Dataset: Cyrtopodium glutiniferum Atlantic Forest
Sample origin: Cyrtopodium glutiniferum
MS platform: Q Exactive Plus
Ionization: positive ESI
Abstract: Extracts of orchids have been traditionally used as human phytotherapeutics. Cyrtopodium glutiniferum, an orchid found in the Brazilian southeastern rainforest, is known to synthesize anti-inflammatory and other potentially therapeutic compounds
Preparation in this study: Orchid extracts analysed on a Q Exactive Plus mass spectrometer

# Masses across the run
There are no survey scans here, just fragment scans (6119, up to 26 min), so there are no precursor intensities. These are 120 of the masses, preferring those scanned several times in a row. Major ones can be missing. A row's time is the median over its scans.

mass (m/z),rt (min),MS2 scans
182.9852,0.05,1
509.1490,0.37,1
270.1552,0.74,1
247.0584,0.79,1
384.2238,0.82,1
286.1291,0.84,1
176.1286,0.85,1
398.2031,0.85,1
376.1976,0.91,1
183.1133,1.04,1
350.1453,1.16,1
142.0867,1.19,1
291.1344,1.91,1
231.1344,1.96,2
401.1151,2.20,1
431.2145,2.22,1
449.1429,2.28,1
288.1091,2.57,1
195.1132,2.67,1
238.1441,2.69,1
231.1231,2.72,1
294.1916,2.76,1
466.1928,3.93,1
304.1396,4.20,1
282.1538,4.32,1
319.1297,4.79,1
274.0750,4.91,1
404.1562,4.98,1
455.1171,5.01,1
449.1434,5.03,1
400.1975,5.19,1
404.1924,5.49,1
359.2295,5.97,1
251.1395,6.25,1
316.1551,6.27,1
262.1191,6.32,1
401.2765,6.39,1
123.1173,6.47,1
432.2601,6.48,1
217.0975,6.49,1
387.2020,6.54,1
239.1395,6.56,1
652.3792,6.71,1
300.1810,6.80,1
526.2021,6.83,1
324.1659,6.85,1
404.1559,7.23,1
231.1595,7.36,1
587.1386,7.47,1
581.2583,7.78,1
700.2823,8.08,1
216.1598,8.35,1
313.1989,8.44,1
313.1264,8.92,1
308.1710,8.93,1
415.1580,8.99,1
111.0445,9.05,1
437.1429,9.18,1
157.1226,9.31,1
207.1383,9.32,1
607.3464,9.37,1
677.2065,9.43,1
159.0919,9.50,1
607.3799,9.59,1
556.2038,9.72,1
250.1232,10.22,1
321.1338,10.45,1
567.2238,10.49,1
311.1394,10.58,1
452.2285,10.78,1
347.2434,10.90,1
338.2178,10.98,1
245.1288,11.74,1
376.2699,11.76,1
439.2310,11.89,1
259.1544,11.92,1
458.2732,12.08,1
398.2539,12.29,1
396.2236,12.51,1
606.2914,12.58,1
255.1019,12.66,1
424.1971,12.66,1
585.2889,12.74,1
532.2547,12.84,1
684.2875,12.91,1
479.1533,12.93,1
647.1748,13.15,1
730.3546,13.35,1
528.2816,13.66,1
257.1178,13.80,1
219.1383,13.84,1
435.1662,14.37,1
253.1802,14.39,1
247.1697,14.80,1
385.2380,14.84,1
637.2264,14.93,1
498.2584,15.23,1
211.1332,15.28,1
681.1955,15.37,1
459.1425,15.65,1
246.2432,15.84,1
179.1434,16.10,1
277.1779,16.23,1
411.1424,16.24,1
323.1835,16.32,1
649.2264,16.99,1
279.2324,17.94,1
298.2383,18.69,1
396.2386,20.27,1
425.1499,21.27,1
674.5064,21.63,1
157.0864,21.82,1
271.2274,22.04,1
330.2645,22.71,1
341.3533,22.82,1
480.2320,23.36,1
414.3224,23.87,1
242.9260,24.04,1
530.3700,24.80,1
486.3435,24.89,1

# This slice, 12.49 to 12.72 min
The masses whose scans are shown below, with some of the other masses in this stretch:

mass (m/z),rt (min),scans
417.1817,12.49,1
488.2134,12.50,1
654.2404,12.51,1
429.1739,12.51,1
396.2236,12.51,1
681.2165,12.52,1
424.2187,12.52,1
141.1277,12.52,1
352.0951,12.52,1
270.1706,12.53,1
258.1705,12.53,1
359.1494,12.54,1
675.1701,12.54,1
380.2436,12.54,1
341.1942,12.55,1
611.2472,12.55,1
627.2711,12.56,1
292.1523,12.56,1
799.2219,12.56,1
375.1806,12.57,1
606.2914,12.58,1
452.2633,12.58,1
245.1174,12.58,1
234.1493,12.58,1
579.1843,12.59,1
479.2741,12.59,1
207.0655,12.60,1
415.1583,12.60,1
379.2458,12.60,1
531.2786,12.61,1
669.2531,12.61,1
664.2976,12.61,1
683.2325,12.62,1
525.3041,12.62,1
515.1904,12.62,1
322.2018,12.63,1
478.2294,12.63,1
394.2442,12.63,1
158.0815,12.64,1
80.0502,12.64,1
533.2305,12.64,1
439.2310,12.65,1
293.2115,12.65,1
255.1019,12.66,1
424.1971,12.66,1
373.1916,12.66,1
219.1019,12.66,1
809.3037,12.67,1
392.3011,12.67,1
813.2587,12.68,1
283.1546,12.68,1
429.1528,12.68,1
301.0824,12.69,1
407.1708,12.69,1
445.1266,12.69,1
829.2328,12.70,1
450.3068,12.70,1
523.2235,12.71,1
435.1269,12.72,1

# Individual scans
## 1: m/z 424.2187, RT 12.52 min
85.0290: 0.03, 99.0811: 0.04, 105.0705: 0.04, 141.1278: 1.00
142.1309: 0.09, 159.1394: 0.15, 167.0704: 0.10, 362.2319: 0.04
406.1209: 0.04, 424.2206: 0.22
Likely formula C18H30O10 ([M+NH4]+, ion C18H34NO10+).
Peak assignments:
  141.1278 C9H17O+
  159.1394 C9H19O2+
  167.0704 C9H11O3+
  424.2206 C18H34NO10+ (precursor)

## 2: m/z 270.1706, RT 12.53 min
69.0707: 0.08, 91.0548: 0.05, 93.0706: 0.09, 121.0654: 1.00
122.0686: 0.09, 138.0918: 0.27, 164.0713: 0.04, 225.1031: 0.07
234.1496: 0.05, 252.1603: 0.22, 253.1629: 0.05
Likely formula C14H23NO4 ([M+H]+, ion C14H24NO4+).
Peak assignments:
  69.0707 C5H9+
  91.0548 C7H7+
  93.0706 C7H9+
  121.0654 C8H9O+
  138.0918 C8H12NO+
  234.1496 C14H20NO2+
  252.1603 C14H22NO3+

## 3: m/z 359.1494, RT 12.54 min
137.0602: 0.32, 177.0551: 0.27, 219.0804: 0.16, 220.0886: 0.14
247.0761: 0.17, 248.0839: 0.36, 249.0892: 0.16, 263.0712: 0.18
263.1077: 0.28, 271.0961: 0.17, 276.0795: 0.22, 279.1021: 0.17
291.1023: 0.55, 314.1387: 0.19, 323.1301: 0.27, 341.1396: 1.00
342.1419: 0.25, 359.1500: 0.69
The ion is C20H23O6+.
Peak assignments:
  137.0602 C8H9O2+
  177.0551 C10H9O3+
  220.0886 C16H12O+•
  247.0761 C17H11O2+
  248.0839 C17H12O2+•
  263.0712 C17H11O3+
  263.1077 C18H15O2+
  276.0795 C18H12O3+•
  291.1023 C19H15O3+
  323.1301 C20H19O4+
  341.1396 C20H21O5+
  359.1500 C20H23O6+ (precursor)

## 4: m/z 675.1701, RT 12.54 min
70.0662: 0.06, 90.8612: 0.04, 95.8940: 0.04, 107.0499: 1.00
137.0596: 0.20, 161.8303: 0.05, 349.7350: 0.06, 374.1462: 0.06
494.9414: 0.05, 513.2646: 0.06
Likely formula C30H36O15 ([M+K]+, ion C30H36KO15+). This ion alone may not settle the call.
Peak assignments:
  107.0499 C7H7O+
  137.0596 C8H9O2+

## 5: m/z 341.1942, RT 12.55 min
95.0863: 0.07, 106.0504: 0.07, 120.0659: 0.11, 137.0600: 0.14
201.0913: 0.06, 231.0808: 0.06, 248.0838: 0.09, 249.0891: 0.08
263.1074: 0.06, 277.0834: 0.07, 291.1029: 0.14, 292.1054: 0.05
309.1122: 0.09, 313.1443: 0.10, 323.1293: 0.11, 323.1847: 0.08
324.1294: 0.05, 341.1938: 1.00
Mass differences fit H2O to 323.1847. By mass alone: 120.0659 C4H10NO3+, 106.0504 C3H8NO3+, 95.0863 C7H11+.

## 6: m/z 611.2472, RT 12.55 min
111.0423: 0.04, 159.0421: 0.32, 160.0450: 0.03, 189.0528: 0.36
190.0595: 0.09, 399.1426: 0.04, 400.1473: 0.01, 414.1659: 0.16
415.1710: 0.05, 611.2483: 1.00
Tentatively COc1cc(CC(CO)C(CO)Cc2cc(OC)c(O)c(OC)c2)ccc1OC(CO)C(O)c1ccc(O)c(CO)c1 or a related isomer (C31H40O11, [M+Na]+).
Peak assignments:
  111.0423 C4H8NaO2+
  159.0421 C8H8NaO2+
  189.0528 C9H10NaO3+
  399.1426 C20H24NaO7+
  414.1659 C21H27NaO7+•
  611.2483 C31H40NaO11+ (precursor)

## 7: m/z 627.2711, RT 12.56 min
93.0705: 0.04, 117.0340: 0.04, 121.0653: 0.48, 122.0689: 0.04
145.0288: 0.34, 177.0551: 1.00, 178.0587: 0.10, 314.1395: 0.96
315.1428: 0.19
The ion is C36H39N2O8+. Class: Phenols.
Peak assignments:
  117.0340 C8H5O+
  121.0653 C8H9O+
  145.0288 C9H5O2+
  177.0551 C10H9O3+
  314.1395 C18H20NO4+

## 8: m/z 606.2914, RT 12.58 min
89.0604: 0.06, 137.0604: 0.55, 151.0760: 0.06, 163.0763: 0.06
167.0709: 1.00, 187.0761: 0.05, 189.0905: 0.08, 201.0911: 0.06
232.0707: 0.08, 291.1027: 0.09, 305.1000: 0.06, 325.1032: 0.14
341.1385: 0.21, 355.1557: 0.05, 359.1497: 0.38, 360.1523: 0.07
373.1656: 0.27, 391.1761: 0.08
Appears at about the same time as scan 6, and the two masses fit one molecule, C31H40O11, as [M+Na]+ there and [M+NH4]+ here. So this ion is probably C31H44NO11+.
Peak assignments:
  89.0604 C4H9O2+
  137.0604 C8H9O2+
  151.0760 C9H11O2+
  163.0763 C10H11O2+
  167.0709 C9H11O3+
  187.0761 C12H11O2+
  291.1027 C19H15O3+
  355.1557 C21H23O5+
  373.1656 C21H25O6+
  391.1761 C21H27O7+

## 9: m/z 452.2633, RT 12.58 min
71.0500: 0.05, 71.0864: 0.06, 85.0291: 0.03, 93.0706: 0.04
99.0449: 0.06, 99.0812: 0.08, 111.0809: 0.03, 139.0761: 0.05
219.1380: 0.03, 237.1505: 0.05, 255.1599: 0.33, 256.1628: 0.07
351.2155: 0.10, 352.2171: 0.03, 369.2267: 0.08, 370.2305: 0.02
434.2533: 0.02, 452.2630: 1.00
Ion formula probably C22H39NNaO7+. This ion alone may not settle the call.
Peak assignments:
  71.0500 C4H7O+
  71.0864 C5H11+
  85.0291 C4H5O2+
  93.0706 C7H9+
  99.0449 C5H7O2+
  99.0812 C6H11O+
  111.0809 C7H11O+
  139.0761 C8H11O2+
  237.1505 C14H21O3+
  255.1599 C14H23O4+
  351.2155 C18H32NaO5+
  369.2267 C18H34NaO6+
  434.2533 C22H37NNaO6+
  452.2630 C22H39NNaO7+ (precursor)

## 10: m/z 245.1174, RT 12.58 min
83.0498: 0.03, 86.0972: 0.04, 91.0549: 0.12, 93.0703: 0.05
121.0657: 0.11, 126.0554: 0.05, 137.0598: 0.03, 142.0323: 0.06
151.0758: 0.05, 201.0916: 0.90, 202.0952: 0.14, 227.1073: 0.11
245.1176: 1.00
The ion is C15H17O3+.
Peak assignments:
  91.0549 C7H7+
  93.0703 C7H9+
  121.0657 C8H9O+
  151.0758 C9H11O2+
  201.0916 C13H13O2+
  227.1073 C15H15O2+
  245.1176 C15H17O3+ (precursor)

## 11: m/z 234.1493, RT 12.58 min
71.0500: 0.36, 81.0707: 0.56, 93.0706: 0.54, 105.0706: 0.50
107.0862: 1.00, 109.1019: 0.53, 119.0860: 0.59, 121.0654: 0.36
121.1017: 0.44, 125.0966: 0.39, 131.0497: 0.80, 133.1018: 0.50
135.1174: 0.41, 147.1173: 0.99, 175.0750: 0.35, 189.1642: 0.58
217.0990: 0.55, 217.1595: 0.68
The ion is C14H20NO2+.
Peak assignments:
  71.0500 C4H7O+
  81.0707 C6H9+
  93.0706 C7H9+
  105.0706 C8H9+
  107.0862 C8H11+
  109.1019 C8H13+
  119.0860 C9H11+
  121.0654 C8H9O+
  121.1017 C9H13+
  125.0966 C8H13O+
  131.0497 C9H7O+
  133.1018 C10H13+
  135.1174 C10H15+
  147.1173 C11H15+

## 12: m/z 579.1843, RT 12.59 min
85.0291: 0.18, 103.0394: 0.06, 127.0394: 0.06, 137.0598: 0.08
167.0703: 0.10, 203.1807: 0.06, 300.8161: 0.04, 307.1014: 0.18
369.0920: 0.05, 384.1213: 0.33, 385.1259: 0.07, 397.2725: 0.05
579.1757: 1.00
By mass alone: 127.0394 C6H7O3+, 103.0394 C4H7O3+, 85.0291 C4H5O2+.

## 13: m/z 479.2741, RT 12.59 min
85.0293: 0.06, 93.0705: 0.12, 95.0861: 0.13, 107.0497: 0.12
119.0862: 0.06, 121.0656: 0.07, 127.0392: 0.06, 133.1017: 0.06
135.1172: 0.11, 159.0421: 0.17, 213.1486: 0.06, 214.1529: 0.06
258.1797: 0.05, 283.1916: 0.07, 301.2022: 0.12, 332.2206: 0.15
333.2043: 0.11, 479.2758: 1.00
By mass alone: 135.1172 C10H15+, 133.1017 C10H13+, 127.0392 C6H7O3+, 121.0656 C8H9O+, 119.0862 C9H11+, 107.0497 C7H7O+, 95.0861 C7H11+, 93.0705 C7H9+, 85.0293 C4H5O2+.

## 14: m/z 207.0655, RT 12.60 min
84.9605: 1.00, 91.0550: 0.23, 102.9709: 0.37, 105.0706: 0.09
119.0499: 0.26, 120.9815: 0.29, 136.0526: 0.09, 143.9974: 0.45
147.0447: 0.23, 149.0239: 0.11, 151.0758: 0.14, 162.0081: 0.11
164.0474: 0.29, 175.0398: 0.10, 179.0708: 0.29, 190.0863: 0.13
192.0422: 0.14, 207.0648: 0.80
Mass differences fit CO to 179.0708, C2H7N to 162.0081, C2H4O2 to 147.0447. By mass alone: 149.0239 C8H5O3+, 105.0706 C8H9+, 91.0550 C7H7+. Commonly read as 91.0550 (benzyl or tropylium), though other structures fit.

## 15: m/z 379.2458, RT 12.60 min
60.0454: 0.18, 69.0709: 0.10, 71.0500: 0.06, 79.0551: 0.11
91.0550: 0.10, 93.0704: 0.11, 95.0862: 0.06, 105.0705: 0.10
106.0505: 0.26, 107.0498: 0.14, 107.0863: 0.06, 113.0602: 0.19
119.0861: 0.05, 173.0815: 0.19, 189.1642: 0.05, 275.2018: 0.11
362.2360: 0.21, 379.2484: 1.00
Ion formula probably C22H35O5+.
Peak assignments:
  69.0709 C5H9+
  71.0500 C4H7O+
  79.0551 C6H7+
  91.0550 C7H7+
  93.0704 C7H9+
  95.0862 C7H11+
  105.0705 C8H9+
  107.0498 C7H7O+
  107.0863 C8H11+
  113.0602 C6H9O2+
  119.0861 C9H11+
  173.0815 C8H13O4+
  189.1642 C14H21+
  275.2018 C18H27O2+
  379.2484 C22H35O5+ (precursor)

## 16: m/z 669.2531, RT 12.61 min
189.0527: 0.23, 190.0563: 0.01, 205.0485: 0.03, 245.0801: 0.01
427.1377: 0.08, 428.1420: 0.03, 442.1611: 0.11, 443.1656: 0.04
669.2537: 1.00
Likely formula C33H42O13 ([M+Na]+, ion C33H42NaO13+). Class: Furanoid lignans.
Ranked candidates for C33H42O13 [M+Na]+:
  COc1cc(CC2COC(c3cc(OC)c(OC(CO)C(O)c4cc(OC)c(O)c(OC)c4)c(OC)c3)C2CO)cc(OC)c1O (in silico) 0.13
  not listed 0.87
Peak assignments:
  189.0527 C9H10NaO3+
  205.0485 C9H10NaO4+
  427.1377 C21H24NaO8+
  442.1611 C22H27NaO8+•
  669.2537 C33H42NaO13+ (precursor)

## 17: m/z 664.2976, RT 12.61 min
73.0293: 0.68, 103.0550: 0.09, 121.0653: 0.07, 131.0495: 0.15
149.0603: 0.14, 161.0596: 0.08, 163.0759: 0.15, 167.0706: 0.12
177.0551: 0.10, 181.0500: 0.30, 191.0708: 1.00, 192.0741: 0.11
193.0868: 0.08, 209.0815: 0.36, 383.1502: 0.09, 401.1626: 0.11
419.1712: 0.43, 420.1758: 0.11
Elutes with scan 16, and the two masses fit one molecule, C33H42O13, as [M+Na]+ there and [M+NH4]+ here. So this ion is probably C33H46NO13+.
Peak assignments:
  73.0293 C3H5O2+
  103.0550 C8H7+
  121.0653 C8H9O+
  131.0495 C9H7O+
  149.0603 C9H9O2+
  161.0596 C10H9O2+
  163.0759 C10H11O2+
  167.0706 C9H11O3+
  177.0551 C10H9O3+
  181.0500 C9H9O4+
  191.0708 C11H11O3+
  193.0868 C11H13O3+
  209.0815 C11H13O4+
  383.1502 C22H23O6+
  401.1626 C22H25O7+
  419.1712 C22H27O8+

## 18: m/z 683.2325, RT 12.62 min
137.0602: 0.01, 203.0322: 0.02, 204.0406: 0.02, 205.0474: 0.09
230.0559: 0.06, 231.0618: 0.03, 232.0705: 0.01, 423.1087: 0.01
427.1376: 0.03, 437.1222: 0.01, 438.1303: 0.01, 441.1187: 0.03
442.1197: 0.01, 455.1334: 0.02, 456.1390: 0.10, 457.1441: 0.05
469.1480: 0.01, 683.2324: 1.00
Likely formula C33H40O14 ([M+Na]+, ion C33H40NaO14+). Class: Furanoid lignans.
Peak assignments:
  137.0602 C8H9O2+
  203.0322 C9H8NaO4+
  204.0406 C9H9NaO4+•
  205.0474 C9H10NaO4+
  230.0559 C11H11NaO4+•
  427.1376 C21H24NaO8+
  437.1222 C22H22NaO8+
  441.1187 C21H22NaO9+
  455.1334 C22H24NaO9+
  469.1480 C23H26NaO9+
  683.2324 C33H40NaO14+ (precursor)

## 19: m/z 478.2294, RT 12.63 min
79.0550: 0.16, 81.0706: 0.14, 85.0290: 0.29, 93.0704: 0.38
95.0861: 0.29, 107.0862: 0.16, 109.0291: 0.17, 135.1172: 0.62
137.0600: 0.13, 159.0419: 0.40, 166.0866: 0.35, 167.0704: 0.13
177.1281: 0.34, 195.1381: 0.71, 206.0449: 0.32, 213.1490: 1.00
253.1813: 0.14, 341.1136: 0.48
The ion is C21H36NO11+.
Peak assignments:
  79.0550 C6H7+
  81.0706 C6H9+
  85.0290 C4H5O2+
  93.0704 C7H9+
  95.0861 C7H11+
  107.0862 C8H11+
  109.0291 C6H5O2+
  135.1172 C10H15+
  137.0600 C8H9O2+
  166.0866 C9H12NO2+
  167.0704 C9H11O3+
  177.1281 C12H17O+
  195.1381 C12H19O2+
  213.1490 C12H21O3+
  253.1813 C15H25O3+

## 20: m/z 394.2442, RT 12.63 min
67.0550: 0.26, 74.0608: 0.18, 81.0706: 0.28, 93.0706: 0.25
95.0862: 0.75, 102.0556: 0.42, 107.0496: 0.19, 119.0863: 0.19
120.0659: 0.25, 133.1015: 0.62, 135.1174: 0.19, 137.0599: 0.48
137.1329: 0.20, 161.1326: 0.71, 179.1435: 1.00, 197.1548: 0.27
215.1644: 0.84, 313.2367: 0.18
The ion is C18H36NO8+.
Peak assignments:
  67.0550 C5H7+
  81.0706 C6H9+
  93.0706 C7H9+
  95.0862 C7H11+
  107.0496 C7H7O+
  119.0863 C9H11+
  133.1015 C10H13+
  135.1174 C10H15+
  137.0599 C8H9O2+
  137.1329 C10H17+
  161.1326 C12H17+
  179.1435 C12H19O+
  197.1548 C12H21O2+

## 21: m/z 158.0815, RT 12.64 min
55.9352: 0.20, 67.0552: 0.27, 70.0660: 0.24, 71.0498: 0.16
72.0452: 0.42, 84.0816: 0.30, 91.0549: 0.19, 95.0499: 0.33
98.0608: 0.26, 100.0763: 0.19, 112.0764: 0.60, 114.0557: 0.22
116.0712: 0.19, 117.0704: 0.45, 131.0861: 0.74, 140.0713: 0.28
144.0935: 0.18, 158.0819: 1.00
Likely formula C7H11NO3 ([M+H]+, ion C7H12NO3+).
Peak assignments:
  67.0552 C5H7+
  70.0660 C4H8N+
  71.0498 C4H7O+
  72.0452 C3H6NO+
  84.0816 C5H10N+
  95.0499 C6H7O+
  98.0608 C5H8NO+
  100.0763 C5H10NO+
  112.0764 C6H10NO+
  114.0557 C5H8NO2+
  116.0712 C5H10NO2+
  140.0713 C7H10NO2+
  158.0819 C7H12NO3+ (precursor)

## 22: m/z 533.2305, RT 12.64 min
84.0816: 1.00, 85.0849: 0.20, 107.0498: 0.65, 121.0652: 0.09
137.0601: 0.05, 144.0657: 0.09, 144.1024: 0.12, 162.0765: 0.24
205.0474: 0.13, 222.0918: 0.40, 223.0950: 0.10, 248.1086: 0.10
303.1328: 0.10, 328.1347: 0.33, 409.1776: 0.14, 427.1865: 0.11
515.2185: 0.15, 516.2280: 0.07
By mass alone: 144.1024 C7H14NO2+, 121.0652 C8H9O+, 107.0498 C7H7O+, 84.0816 C5H10N+. Commonly read as 84.0816 (lysine or pipecolate immonium), though other structures fit.

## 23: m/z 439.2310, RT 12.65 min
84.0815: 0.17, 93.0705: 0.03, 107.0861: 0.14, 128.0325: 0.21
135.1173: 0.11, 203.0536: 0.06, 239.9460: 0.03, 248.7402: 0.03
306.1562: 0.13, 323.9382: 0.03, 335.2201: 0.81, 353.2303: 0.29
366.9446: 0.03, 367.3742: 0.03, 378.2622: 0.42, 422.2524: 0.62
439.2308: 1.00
By mass alone: 135.1173 C10H15+, 107.0861 C8H11+, 84.0815 C5H10N+. Commonly read as 84.0815 (lysine or pipecolate immonium), though other structures fit.

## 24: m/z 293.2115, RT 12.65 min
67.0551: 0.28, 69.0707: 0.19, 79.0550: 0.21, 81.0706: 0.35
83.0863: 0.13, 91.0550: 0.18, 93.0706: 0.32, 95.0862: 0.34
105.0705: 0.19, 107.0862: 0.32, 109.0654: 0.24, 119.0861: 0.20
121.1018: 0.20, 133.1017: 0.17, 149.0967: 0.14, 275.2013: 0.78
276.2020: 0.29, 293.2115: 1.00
The ion is C18H29O3+. Class: Fatty Acyls.
Peak assignments:
  67.0551 C5H7+
  69.0707 C5H9+
  79.0550 C6H7+
  81.0706 C6H9+
  83.0863 C6H11+
  91.0550 C7H7+
  93.0706 C7H9+
  95.0862 C7H11+
  105.0705 C8H9+
  107.0862 C8H11+
  109.0654 C7H9O+
  119.0861 C9H11+
  121.1018 C9H13+
  133.1017 C10H13+
  149.0967 C10H13O+
  275.2013 C18H27O2+
  293.2115 C18H29O3+ (precursor)

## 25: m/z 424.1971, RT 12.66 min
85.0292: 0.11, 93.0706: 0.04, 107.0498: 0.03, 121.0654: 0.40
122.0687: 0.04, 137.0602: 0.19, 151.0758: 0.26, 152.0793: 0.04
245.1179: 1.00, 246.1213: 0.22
Likely formula C21H26O8 ([M+NH4]+, ion C21H30NO8+). Class: Stilbenes.
Peak assignments:
  85.0292 C4H5O2+
  121.0654 C8H9O+
  137.0602 C8H9O2+
  151.0758 C9H11O2+
  245.1179 C15H17O3+

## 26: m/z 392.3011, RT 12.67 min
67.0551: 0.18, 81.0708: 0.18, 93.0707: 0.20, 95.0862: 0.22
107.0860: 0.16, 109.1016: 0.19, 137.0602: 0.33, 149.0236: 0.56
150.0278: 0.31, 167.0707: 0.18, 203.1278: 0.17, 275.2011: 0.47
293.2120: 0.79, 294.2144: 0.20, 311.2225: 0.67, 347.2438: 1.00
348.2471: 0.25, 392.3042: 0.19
Ion formula probably C20H42NO6+.
Peak assignments:
  67.0551 C5H7+
  81.0708 C6H9+
  93.0707 C7H9+
  95.0862 C7H11+
  107.0860 C8H11+
  109.1016 C8H13+
  137.0602 C8H9O2+
  167.0707 C9H11O3+
  293.2120 C18H29O3+
  311.2225 C18H31O4+
  347.2438 C18H35O6+
  392.3042 C20H42NO6+ (precursor)

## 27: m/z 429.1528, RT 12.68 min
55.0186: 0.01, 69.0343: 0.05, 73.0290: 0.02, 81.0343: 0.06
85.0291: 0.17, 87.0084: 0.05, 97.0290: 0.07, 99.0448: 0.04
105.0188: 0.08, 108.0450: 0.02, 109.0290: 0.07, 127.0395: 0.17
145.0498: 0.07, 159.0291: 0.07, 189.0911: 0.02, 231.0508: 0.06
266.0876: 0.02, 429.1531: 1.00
Comes out with scan 25, and the two masses fit one molecule, C21H26O8, as [M+NH4]+ there and [M+Na]+ here. The ion is then C21H26NaO8+.
Peak assignments:
  55.0186 C3H3O+
  69.0343 C4H5O+
  73.0290 C3H5O2+
  81.0343 C5H5O+
  85.0291 C4H5O2+
  87.0084 C3H3O3+
  97.0290 C5H5O2+
  99.0448 C5H7O2+
  105.0188 C3H5O4+
  109.0290 C6H5O2+
  127.0395 C6H7O3+
  145.0498 C6H9O4+
  159.0291 C6H7O5+
  189.0911 C12H13O2+
  231.0508 C9H11O7+
  429.1531 C21H26NaO8+ (precursor)

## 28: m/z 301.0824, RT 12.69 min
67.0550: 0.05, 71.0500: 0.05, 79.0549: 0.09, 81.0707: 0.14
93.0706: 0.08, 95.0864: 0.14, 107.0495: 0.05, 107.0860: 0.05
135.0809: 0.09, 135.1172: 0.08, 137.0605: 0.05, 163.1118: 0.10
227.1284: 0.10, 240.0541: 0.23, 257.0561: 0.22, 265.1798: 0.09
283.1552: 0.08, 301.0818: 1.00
Likely formula C15H12N2O5 ([M+H]+, ion C15H13N2O5+).

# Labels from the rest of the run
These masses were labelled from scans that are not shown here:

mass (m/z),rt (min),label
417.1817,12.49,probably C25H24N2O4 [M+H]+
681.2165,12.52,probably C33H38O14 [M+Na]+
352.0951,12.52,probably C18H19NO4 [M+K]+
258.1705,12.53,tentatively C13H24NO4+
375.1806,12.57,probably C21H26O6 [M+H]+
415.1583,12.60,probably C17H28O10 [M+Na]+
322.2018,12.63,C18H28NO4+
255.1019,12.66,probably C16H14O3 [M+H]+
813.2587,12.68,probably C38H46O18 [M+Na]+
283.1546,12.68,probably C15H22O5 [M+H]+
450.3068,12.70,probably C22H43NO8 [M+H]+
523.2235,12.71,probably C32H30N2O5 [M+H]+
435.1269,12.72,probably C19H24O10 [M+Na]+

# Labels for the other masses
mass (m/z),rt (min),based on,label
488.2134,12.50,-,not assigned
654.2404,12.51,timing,probably [M+NH4]+ of the molecule that gives 675.1701 (C30H36O15)
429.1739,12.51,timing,probably [M+Na]+ of the molecule that gives 424.2187 (C18H30O10)
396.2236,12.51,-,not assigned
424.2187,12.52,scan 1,probably C18H30O10 [M+NH4]+
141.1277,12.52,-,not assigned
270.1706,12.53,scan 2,probably C14H23NO4 [M+H]+
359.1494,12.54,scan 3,C20H23O6+
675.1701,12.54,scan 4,probably C30H36O15 [M+K]+
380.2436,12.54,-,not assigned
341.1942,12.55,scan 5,not assigned
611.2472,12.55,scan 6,"tentatively COc1cc(CC(CO)C(CO)Cc2cc(OC)c(O)c(OC)c2)ccc1OC(CO)C(O)c1ccc(O)c(CO)c1 or an isomer, C31H40O11 [M+Na]+"
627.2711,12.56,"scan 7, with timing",probably [2M+H]+ of the molecule that gives 352.0951 (C18H19NO4)
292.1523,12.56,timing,probably [M+Na]+ of the molecule that gives 270.1706 (C14H23NO4)
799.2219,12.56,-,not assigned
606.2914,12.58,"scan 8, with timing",probably [M+NH4]+ of the molecule that gives 611.2472 (C31H40O11)
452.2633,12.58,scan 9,tentatively C22H39NNaO7+
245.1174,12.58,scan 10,C15H17O3+
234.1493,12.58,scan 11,C14H20NO2+
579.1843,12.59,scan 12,not assigned
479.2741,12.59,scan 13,not assigned
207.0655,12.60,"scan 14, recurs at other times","not assigned (perhaps background, or a peak's tail)"
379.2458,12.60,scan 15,tentatively C22H35O5+
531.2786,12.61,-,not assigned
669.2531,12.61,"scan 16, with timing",probably [M+Na]+ of the molecule that gives 664.2976 (C33H42O13)
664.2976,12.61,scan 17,probably C33H42O13 [M+NH4]+
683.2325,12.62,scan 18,probably C33H40O14 [M+Na]+
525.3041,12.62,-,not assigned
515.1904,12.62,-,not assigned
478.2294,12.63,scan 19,C21H36NO11+
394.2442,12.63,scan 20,C18H36NO8+
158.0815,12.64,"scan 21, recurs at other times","probably C7H11NO3 [M+H]+ (perhaps background, or a peak's tail)"
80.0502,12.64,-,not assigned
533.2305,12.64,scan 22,not assigned
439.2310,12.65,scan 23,not assigned
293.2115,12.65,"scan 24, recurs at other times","C18H29O3+ (perhaps background, or a peak's tail)"
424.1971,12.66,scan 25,probably C21H26O8 [M+NH4]+
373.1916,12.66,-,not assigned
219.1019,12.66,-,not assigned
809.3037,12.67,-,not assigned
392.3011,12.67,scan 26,tentatively C20H42NO6+
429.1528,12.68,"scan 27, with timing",probably [M+Na]+ of the molecule that gives 424.1971 (C21H26O8)
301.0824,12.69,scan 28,probably C15H12N2O5 [M+H]+
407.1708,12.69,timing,probably [M+H]+ of the molecule that gives 424.1971 (C21H26O8)
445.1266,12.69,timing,probably [M+K]+ of the molecule that gives 424.1971 (C21H26O8)
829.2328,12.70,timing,probably [M+K]+ of the molecule that gives 813.2587 (C38H46O18)

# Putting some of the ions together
- At 12.52 min, 2 masses probably come from one molecule, C18H30O10: 424.2187 [M+NH4]+ and 429.1739 [M+Na]+.
- At 12.52 min, 2 masses probably come from one molecule, C18H19NO4: 352.0951 [M+K]+ and 627.2711 [2M+H]+.
- At 12.53 min, 2 masses probably come from one molecule, C14H23NO4: 270.1706 [M+H]+ and 292.1523 [M+Na]+.
- At 12.54 min, 2 masses probably come from one molecule, C30H36O15: 675.1701 [M+K]+ and 654.2404 [M+NH4]+.
- At 12.55 min, 2 masses probably come from one molecule, tentatively COc1cc(CC(CO)C(CO)Cc2cc(OC)c(O)c(OC)c2)ccc1OC(CO)C(O)c1ccc(O)c(CO)c1 or an isomer (C31H40O11): 611.2472 [M+Na]+ and 606.2914 [M+NH4]+.
- At 12.61 min, 2 masses probably come from one molecule, C33H42O13: 664.2976 [M+NH4]+ and 669.2531 [M+Na]+.
- At 12.66 min, 4 masses probably come from one molecule, C21H26O8: 424.1971 [M+NH4]+, 407.1708 [M+H]+, 429.1528 [M+Na]+ and 445.1266 [M+K]+.
- At 12.68 min, 2 masses probably come from one molecule, C38H46O18: 813.2587 [M+Na]+ and 829.2328 [M+K]+.